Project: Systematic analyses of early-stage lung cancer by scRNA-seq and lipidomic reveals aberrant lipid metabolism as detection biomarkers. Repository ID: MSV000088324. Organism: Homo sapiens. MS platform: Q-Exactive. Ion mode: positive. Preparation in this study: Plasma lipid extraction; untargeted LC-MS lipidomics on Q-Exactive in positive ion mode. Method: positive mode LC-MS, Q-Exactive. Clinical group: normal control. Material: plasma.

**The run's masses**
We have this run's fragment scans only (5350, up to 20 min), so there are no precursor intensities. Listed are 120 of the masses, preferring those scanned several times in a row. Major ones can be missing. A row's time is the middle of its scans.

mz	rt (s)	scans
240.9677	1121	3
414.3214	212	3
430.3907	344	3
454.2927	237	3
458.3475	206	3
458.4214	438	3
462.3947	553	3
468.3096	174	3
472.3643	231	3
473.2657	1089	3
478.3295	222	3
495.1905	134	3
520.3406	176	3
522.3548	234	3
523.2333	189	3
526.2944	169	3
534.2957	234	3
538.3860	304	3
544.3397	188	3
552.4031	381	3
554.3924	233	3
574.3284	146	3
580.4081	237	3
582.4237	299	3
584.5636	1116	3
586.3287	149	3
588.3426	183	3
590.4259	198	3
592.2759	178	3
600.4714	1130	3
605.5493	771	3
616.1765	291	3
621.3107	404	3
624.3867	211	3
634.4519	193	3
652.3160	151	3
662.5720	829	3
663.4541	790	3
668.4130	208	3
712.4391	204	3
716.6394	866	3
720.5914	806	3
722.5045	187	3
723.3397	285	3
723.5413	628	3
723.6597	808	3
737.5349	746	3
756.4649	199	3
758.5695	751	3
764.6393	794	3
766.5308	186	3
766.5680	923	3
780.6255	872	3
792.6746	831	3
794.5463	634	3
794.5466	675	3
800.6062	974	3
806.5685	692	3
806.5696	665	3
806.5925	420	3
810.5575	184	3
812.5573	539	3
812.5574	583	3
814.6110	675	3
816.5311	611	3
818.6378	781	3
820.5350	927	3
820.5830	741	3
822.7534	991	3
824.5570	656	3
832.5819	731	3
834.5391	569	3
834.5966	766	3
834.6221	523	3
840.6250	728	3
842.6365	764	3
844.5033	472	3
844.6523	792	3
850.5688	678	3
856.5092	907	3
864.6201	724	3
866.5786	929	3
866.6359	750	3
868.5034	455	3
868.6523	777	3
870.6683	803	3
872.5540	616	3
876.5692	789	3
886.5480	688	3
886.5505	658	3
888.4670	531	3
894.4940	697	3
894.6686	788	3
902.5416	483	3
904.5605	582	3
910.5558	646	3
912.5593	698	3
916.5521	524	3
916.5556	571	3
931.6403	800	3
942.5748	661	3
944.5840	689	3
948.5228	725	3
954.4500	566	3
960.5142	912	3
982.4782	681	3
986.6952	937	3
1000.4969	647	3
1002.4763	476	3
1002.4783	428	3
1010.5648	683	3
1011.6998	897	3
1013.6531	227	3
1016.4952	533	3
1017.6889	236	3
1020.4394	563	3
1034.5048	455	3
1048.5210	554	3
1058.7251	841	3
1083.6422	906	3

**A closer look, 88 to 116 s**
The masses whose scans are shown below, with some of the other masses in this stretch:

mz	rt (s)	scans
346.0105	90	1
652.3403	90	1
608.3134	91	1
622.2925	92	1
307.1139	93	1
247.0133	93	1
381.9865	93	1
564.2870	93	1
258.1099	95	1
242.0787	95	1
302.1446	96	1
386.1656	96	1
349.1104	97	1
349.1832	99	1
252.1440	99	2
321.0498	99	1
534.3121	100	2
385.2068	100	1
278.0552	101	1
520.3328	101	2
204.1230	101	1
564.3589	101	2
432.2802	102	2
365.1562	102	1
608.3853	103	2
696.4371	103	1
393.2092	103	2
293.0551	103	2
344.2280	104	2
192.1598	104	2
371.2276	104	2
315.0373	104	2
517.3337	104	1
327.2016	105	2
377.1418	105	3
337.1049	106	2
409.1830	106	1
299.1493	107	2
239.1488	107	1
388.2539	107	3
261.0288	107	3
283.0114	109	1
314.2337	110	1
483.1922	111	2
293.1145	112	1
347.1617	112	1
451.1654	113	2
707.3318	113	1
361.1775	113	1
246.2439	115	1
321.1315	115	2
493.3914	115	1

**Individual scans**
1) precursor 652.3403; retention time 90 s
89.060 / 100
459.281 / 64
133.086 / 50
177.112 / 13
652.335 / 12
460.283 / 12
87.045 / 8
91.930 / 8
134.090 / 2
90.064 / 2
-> Likely formula C26H50O17 ([M+NH4]+, ion C26H54NO17+). Class: Organooxygen compounds.
Peaks:
87.045 C4H7O2+
89.060 C4H9O2+
133.086 C6H13O3+
177.112 C8H17O4+
459.281 C20H43O11+
652.335 precursor
Chance of each structure for C26H50O17 [M+NH4]+:
O=C(O)C1OC(OCCOCCOCCOCCOCCOCCOCCOCCOCCOCCO)C(O)C(O)C1O (in silico), p=0.15
something else, p=0.85

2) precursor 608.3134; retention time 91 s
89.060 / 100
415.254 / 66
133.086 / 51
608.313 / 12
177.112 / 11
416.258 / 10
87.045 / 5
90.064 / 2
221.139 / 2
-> Likely formula C24H46O16 ([M+NH4]+, ion C24H50NO16+). Class: Organooxygen compounds.
Peaks:
87.045 C4H7O2+
89.060 C4H9O2+
133.086 C6H13O3+
177.112 C8H17O4+
415.254 C18H39O10+
608.313 precursor
Chance of each structure for C24H46O16 [M+NH4]+:
O=C(O)C1OC(OCCOCCOCCOCCOCCOCCOCCOCCOCCO)C(O)C(O)C1O (in silico), p=0.18
something else, p=0.82

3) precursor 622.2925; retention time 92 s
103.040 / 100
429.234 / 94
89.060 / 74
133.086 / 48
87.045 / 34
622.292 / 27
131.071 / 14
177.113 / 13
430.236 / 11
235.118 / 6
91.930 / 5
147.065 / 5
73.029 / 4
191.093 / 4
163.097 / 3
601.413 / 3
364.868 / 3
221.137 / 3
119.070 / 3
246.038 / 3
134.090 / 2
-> Likely formula C24H44O17 ([M+NH4]+, ion C24H48NO17+). Class: Organooxygen compounds.
Peaks:
87.045 C4H7O2+
89.060 C4H9O2+
103.040 C4H7O3+
131.071 C6H11O3+
133.086 C6H13O3+
147.065 C6H11O4+
177.113 C8H17O4+
235.118 C10H19O6+
429.234 C18H37O11+
622.292 precursor
Chance of each structure for C24H44O17 [M+NH4]+:
O=C(COCCOCCOCCOCCOCCOCCOCCOCCO)OC1OC(C(=O)O)C(O)C(O)C1O (in silico), p=0.14
something else, p=0.86

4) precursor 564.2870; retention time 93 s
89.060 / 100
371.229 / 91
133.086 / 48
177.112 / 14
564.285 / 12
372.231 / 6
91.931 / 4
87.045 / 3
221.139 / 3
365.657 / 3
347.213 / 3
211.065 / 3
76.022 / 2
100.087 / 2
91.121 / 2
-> Likely formula C22H42O15 ([M+NH4]+, ion C22H46NO15+).
Peaks:
89.060 C4H9O2+
133.086 C6H13O3+
177.112 C8H17O4+
371.229 C16H35O9+
564.285 precursor
Chance of each structure for C22H42O15 [M+NH4]+:
O=C(O)C1OC(OCCOCCOCCOCCOCCOCCOCCOCCO)C(O)C(O)C1O (in silico), p=0.16
something else, p=0.84

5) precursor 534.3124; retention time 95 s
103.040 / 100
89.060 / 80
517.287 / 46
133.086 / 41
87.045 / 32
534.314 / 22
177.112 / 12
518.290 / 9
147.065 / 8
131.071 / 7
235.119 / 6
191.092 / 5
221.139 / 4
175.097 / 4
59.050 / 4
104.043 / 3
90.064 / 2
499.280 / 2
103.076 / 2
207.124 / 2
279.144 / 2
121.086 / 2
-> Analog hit: dodecaethylene glycol | OCCOCCOCCOCCOCCOCCOCCOCCOCCOCCOCCOCCO | [M+NH4]+ | delta -30.0470 | -C2H6. (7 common, 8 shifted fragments) That gives C22H44O13 ([M+NH4]+). The link is tentative.
Peaks:
87.045 C4H7O2+
89.060 C4H9O2+
103.040 C4H7O3+
131.071 C6H11O3+
133.086 C6H13O3+
147.065 C6H11O4+
175.097 C8H15O4+
177.112 C8H17O4+
191.092 C8H15O5+
221.139 C10H21O5+
235.119 C10H19O6+
279.144 C12H23O7+
517.287 C22H45O13+ loss of NH3
534.314 precursor

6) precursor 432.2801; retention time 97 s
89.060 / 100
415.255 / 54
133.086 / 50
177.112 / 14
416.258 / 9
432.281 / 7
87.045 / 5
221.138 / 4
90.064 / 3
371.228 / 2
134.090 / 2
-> Likely Nonaethylene glycol, OCCOCCOCCOCCOCCOCCOCCOCCOCCO (C18H38O10, [M+NH4]+). Class: Organooxygen compounds.
Peaks:
87.045 C4H7O2+
89.060 C4H9O2+ (*CCOCCO)
133.086 C6H13O3+ (*CCOCCOCCO)
177.112 C8H17O4+ (*CCOCCOCCOCCO)
415.255 C18H39O10+ loss of NH3
432.281 precursor
Chance of each structure for C18H38O10 [M+NH4]+:
Nonaethylene glycol, OCCOCCOCCOCCOCCOCCOCCOCCOCCO, p=0.87
something else, p=0.13

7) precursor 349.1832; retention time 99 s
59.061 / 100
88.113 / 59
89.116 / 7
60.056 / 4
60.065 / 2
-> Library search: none. Ranked ion formulas (unconfirmed): C12H25N6O6+, score 0.12. By mass alone: 88.113 C5H14N+, 59.061 C2H7N2+.

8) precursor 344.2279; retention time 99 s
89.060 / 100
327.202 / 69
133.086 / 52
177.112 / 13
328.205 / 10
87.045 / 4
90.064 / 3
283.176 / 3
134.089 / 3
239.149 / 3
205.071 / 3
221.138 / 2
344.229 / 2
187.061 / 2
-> Best structure, with high confidence: heptaethylene glycol, OCCOCCOCCOCCOCCOCCOCCO (C14H30O8, [M+NH4]+).
Peaks:
89.060 C4H9O2+ (*CCOCCO)
133.086 C6H13O3+ (*CCOCCOCCO)
177.112 C8H17O4+ (*CCOCCOCCOCCO)
327.202 C14H31O8+ loss of NH3
344.229 precursor
Chance of each structure for C14H30O8 [M+NH4]+:
heptaethylene glycol, OCCOCCOCCOCCOCCOCCOCCO, p=0.96
something else, p=0.04

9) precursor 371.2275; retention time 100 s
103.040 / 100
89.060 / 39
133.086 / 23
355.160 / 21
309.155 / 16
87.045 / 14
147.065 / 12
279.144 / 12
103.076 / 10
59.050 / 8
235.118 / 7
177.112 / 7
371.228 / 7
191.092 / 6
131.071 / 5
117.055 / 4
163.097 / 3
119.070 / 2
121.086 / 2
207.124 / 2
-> Likely Octaethylene glycol, OCCOCCOCCOCCOCCOCCOCCOCCO (C16H34O9, [M+H]+). Class: Organooxygen compounds.
Peaks:
59.050 C3H7O+
87.045 C4H7O2+
89.060 C4H9O2+ (*CCOCCO)
103.040 C4H7O3+
103.076 C5H11O2+
117.055 C5H9O3+
131.071 C6H11O3+
133.086 C6H13O3+ (*CCOCCOCCO)
147.065 C6H11O4+
177.112 C8H17O4+ (*CCOCCOCCOCCO)
191.092 C8H15O5+
309.155 C13H25O8+
371.228 precursor
Chance of each structure for C16H34O9 [M+H]+:
Octaethylene glycol, OCCOCCOCCOCCOCCOCCOCCOCCO, p=0.85
something else, p=0.15

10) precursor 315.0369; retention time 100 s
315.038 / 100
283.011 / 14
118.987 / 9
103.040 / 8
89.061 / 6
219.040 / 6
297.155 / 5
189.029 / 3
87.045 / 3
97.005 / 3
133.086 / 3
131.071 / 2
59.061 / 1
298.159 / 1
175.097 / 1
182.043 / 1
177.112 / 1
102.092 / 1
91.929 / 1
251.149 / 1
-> Likely formula C7H18O8P2 ([M+Na]+, ion C7H18NaO8P2+).
Peaks:
87.045 C4H7O2+
89.061 C4H9O2+
103.040 C4H7O3+
118.987 CH5NaO3P+
131.071 C6H11O3+
133.086 C6H13O3+
189.029 C5H11NaO4P+
219.040 C6H13NaO5P+ loss of CH5O3P
283.011 C6H14NaO7P2+ loss of CH4O
315.038 precursor
Chance of each structure for C7H18O8P2 [M+Na]+:
CP(=O)(O)OCC(CO)(CO)COP(C)(=O)O, p=0.36
COP(O)OCC(CO)(CO)COP(O)OC (in silico), p=0.03
something else, p=0.61

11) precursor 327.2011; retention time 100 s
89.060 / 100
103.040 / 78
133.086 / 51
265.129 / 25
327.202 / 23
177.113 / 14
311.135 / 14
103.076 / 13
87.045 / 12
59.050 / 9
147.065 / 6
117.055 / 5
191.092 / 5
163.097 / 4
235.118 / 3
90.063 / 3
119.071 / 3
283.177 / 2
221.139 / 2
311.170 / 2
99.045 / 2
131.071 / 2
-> Comes out with scan 8, and the two masses fit one molecule, C14H30O8, as [M+NH4]+ there and [M+H]+ here. [M+H]+ of C14H30O8; best candidate, uncertain: heptaethylene glycol, OCCOCCOCCOCCOCCOCCOCCO. A better scan would help confirm this.
Peaks:
59.050 C3H7O+
87.045 C4H7O2+
89.060 C4H9O2+
103.040 C4H7O3+
103.076 C5H11O2+
117.055 C5H9O3+
133.086 C6H13O3+
147.065 C6H11O4+
163.097 C7H15O4+
177.113 C8H17O4+
265.129 C11H21O7+
327.202 precursor
Chance of each structure for C14H30O8 [M+H]+:
heptaethylene glycol, OCCOCCOCCOCCOCCOCCOCCO, p=0.52
something else, p=0.48

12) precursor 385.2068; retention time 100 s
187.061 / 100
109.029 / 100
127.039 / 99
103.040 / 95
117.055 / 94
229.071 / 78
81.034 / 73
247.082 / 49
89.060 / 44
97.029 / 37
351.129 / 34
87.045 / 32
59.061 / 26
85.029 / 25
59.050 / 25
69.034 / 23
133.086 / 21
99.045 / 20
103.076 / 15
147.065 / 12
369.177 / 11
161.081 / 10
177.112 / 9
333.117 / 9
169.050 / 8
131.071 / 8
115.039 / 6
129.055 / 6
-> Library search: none. No formula scored well. By mass alone: 117.055 C5H9O3+, 103.040 C4H7O3+, 89.060 C4H9O2+, 87.045 C4H7O2+, 85.029 C4H5O2+, 59.061 C2H7N2+, 59.050 C3H7O+. Possible markers: 89.060 (polyethylene glycol unit).

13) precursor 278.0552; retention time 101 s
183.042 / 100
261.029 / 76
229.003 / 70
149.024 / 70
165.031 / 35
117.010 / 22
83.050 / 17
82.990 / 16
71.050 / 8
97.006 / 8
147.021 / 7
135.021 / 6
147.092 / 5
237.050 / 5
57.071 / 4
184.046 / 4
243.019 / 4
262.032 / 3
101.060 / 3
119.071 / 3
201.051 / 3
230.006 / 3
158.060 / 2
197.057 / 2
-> Best ion formula, uncertain: C6H18NO7P2+.
Peaks:
71.050 C4H7O+
82.990 H4O3P+
83.050 C5H7O+
97.006 CH6O3P+
135.021 C4H8O3P+
147.021 C5H8O3P+
165.031 C5H10O4P+
229.003 C5H11O6P2+
261.029 C6H15O7P2+ loss of NH3

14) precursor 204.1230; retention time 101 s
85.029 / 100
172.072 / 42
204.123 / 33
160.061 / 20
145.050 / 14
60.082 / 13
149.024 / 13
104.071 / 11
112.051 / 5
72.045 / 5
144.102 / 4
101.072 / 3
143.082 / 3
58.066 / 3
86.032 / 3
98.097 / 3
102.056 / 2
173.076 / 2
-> [M]+ of C9H18NO4; a weak lead is Acetylcarnitine, CC(=O)OC(CC(=O)O)C[N+](C)(C)C or something close to it.
Peaks:
60.082 C3H10N+
72.045 C3H6NO+
85.029 C4H5O2+
104.071 C4H10NO2+
145.050 C6H9O4+ loss of C3H9N
160.061 C6H10NO4+ loss of C3H8
204.123 precursor

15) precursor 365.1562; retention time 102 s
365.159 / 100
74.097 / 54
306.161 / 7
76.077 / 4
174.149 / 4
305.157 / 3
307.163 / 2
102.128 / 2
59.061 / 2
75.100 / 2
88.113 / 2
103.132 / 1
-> Elutes with scan 8, and together they fit one molecule, C14H30O8, as [M+NH4]+ there and [M+K]+ here. Without that clue: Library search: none. No formula scored well. By mass alone: 76.077 C3H10NO+, 74.097 C4H12N+.

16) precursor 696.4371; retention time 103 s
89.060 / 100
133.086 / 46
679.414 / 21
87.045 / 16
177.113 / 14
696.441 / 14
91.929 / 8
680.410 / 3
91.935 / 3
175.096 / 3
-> Likely HO-PEG15-OH, OCCOCCOCCOCCOCCOCCOCCOCCOCCOCCOCCOCCOCCOCCOCCO (C30H62O16, [M+NH4]+). Class: Organooxygen compounds.
Peaks:
87.045 C4H7O2+
89.060 C4H9O2+ (*CCOCCO)
133.086 C6H13O3+ (*CCOCCOCCO)
177.113 C8H17O4+ (*CCOCCOCCOCCO)
679.414 C30H63O16+ loss of NH3
696.441 precursor
Chance of each structure for C30H62O16 [M+NH4]+:
HO-PEG15-OH, OCCOCCOCCOCCOCCOCCOCCOCCOCCOCCOCCOCCOCCOCCOCCO, p=0.87
something else, p=0.13

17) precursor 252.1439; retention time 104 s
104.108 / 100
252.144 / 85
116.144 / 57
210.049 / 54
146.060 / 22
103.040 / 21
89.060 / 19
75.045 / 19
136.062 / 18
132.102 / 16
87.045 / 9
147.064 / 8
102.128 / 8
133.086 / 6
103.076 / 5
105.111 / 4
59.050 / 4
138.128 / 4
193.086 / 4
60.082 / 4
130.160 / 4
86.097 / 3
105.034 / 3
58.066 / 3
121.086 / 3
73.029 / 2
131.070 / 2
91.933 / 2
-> Likely formula C10H22NO6 ([M]+, ion C10H22NO6+). A better scan would help confirm this.
Peaks:
59.050 C3H7O+
75.045 C3H7O2+
87.045 C4H7O2+
89.060 C4H9O2+
102.128 C6H16N+
103.040 C4H7O3+
103.076 C5H11O2+
104.108 C5H14NO+
116.144 C7H18N+
132.102 C6H14NO2+
133.086 C6H13O3+
136.062 C4H10NO4+
138.128 C9H16N+
252.144 precursor
Chance of each structure for C10H22NO6 [M]+:
C[N+](C)(C)CCOC(=O)C(O)C(O)C(O)CO (in silico), p=0.14
something else, p=0.86

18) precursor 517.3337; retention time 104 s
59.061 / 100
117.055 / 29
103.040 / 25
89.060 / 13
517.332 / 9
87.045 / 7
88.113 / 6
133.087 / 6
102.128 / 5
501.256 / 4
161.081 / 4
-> Best ion formula, uncertain: C22H49N2O11+. This ion alone may not settle the call.
Peaks:
59.061 C2H7N2+
87.045 C4H7O2+
88.113 C5H14N+
89.060 C4H9O2+
102.128 C6H16N+
103.040 C4H7O3+
117.055 C5H9O3+
133.087 C6H13O3+
517.332 precursor

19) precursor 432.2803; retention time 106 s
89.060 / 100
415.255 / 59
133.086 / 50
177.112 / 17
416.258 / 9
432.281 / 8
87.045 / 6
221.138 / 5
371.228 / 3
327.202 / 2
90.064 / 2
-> Likely Nonaethylene glycol, OCCOCCOCCOCCOCCOCCOCCOCCOCCO (C18H38O10, [M+NH4]+). Class: Organooxygen compounds.
Peaks:
87.045 C4H7O2+
89.060 C4H9O2+ (*CCOCCO)
133.086 C6H13O3+ (*CCOCCOCCO)
177.112 C8H17O4+ (*CCOCCOCCOCCO)
221.138 C10H21O5+ (*CCOCCOCCOCCOCCO)
415.255 C18H39O10+ loss of NH3
432.281 precursor
Chance of each structure for C18H38O10 [M+NH4]+:
Nonaethylene glycol, OCCOCCOCCOCCOCCOCCOCCOCCOCCO, p=0.87
something else, p=0.13

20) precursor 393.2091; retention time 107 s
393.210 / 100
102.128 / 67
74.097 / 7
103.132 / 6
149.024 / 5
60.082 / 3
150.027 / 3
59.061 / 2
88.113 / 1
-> Comes out with scan 9, and the two masses fit one molecule, C16H34O9, as [M+H]+ there and [M+Na]+ here. The ion is then C16H34NaO9+.

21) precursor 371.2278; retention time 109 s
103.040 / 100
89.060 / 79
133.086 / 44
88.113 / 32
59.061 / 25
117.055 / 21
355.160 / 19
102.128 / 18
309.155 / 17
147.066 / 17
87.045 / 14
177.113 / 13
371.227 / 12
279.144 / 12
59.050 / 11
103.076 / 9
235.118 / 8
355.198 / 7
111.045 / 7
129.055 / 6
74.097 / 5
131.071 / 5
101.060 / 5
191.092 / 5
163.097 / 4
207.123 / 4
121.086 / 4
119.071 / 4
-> [M+H]+ of C16H34O9; best candidate, uncertain: Octaethylene glycol, OCCOCCOCCOCCOCCOCCOCCOCCO.
Peaks:
59.050 C3H7O+
87.045 C4H7O2+
89.060 C4H9O2+
101.060 C5H9O2+
103.040 C4H7O3+
103.076 C5H11O2+
111.045 C6H7O2+
117.055 C5H9O3+
129.055 C6H9O3+
131.071 C6H11O3+
133.086 C6H13O3+
147.066 C6H11O4+
163.097 C7H15O4+
177.113 C8H17O4+
191.092 C8H15O5+
309.155 C13H25O8+
355.198 C15H31O9+ loss of CH4
371.227 precursor
Chance of each structure for C16H34O9 [M+H]+:
Octaethylene glycol, OCCOCCOCCOCCOCCOCCOCCOCCO, p=0.65
something else, p=0.35

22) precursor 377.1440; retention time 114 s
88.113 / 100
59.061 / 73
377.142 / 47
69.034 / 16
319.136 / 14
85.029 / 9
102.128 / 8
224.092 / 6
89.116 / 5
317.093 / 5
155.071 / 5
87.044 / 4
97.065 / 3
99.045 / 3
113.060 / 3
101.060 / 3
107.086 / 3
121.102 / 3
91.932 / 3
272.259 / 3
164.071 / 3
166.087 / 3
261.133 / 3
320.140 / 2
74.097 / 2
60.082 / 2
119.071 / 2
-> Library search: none. No formula scored well. By mass alone: 102.128 C6H16N+, 88.113 C5H14N+, 85.029 C4H5O2+, 59.061 C2H7N2+.

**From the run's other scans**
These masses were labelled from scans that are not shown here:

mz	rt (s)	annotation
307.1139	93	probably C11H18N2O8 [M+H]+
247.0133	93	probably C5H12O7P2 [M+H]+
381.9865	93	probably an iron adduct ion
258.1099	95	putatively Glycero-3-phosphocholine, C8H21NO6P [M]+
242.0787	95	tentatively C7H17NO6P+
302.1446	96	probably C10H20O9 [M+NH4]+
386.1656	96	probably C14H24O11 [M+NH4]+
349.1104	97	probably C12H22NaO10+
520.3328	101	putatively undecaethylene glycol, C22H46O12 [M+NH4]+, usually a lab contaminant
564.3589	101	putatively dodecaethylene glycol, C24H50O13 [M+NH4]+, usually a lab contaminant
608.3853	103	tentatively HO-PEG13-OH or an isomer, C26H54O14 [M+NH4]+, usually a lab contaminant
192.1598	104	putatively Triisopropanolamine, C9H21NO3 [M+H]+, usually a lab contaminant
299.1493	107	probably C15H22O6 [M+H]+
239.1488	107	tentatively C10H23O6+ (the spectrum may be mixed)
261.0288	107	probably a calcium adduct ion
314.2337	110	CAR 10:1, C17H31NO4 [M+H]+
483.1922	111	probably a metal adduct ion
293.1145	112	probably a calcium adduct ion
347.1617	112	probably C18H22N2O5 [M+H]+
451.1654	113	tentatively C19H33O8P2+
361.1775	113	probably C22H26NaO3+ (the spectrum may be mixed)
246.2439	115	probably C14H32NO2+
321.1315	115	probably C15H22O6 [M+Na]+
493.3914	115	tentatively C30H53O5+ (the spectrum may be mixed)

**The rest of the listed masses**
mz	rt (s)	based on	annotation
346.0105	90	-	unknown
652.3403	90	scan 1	probably C26H50O17 [M+NH4]+
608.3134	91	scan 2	probably C24H46O16 [M+NH4]+
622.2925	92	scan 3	probably C24H44O17 [M+NH4]+
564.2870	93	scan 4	probably C22H42O15 [M+NH4]+
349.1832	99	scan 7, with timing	probably [M+Na]+ of the molecule that gives 344.2280 (heptaethylene glycol), usually a lab contaminant
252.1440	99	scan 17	probably C10H22NO6 [M]+
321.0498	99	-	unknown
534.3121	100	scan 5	probably C22H44O13 [M+NH4]+
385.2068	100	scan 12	unknown
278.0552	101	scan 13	tentatively C6H18NO7P2+
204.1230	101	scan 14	tentatively Acetylcarnitine or an isomer, C9H18NO4 [M]+
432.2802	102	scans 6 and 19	likely Nonaethylene glycol, C18H38O10 [M+NH4]+, usually a lab contaminant
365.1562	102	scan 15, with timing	probably [M+K]+ of the molecule that gives 344.2280 (heptaethylene glycol), usually a lab contaminant
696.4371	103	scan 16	likely HO-PEG15-OH, C30H62O16 [M+NH4]+, usually a lab contaminant
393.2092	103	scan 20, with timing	probably [M+Na]+ of the molecule that gives 371.2276 (likely Octaethylene glycol), usually a lab contaminant
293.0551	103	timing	probably [M+H]+ of the molecule that gives 315.0373 (C7H18O8P2)
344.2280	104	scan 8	heptaethylene glycol, C14H30O8 [M+NH4]+, usually a lab contaminant
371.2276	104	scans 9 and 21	likely Octaethylene glycol, C16H34O9 [M+H]+, usually a lab contaminant
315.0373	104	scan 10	probably C7H18O8P2 [M+Na]+
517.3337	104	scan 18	tentatively C22H49N2O11+
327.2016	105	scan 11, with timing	probably [M+H]+ of the molecule that gives 344.2280 (heptaethylene glycol), usually a lab contaminant
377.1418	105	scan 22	unknown
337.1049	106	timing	probably [M+K]+ of the molecule that gives 299.1493 (C15H22O6)
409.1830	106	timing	probably [M+K]+ of the molecule that gives 371.2276 (likely Octaethylene glycol), usually a lab contaminant
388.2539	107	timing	probably [M+NH4]+ of the molecule that gives 371.2276 (likely Octaethylene glycol), usually a lab contaminant
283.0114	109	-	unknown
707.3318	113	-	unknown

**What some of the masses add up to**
- At 104 s, 4 masses probably come from one molecule, heptaethylene glycol (C14H30O8), usually a lab contaminant: 344.2280 [M+NH4]+, 327.2016 [M+H]+, 349.1832 [M+Na]+ and 365.1562 [M+K]+.
- At 104 s, 4 masses probably come from one molecule, likely Octaethylene glycol (C16H34O9), usually a lab contaminant: 371.2276 [M+H]+, 393.2092 [M+Na]+, 388.2539 [M+NH4]+ and 409.1830 [M+K]+.
- At 104 s, 2 masses probably come from one molecule, C7H18O8P2: 315.0373 [M+Na]+ and 293.0551 [M+H]+.
- At 107 s, 2 masses probably come from one molecule, C15H22O6: 299.1493 [M+H]+ and 337.1049 [M+K]+.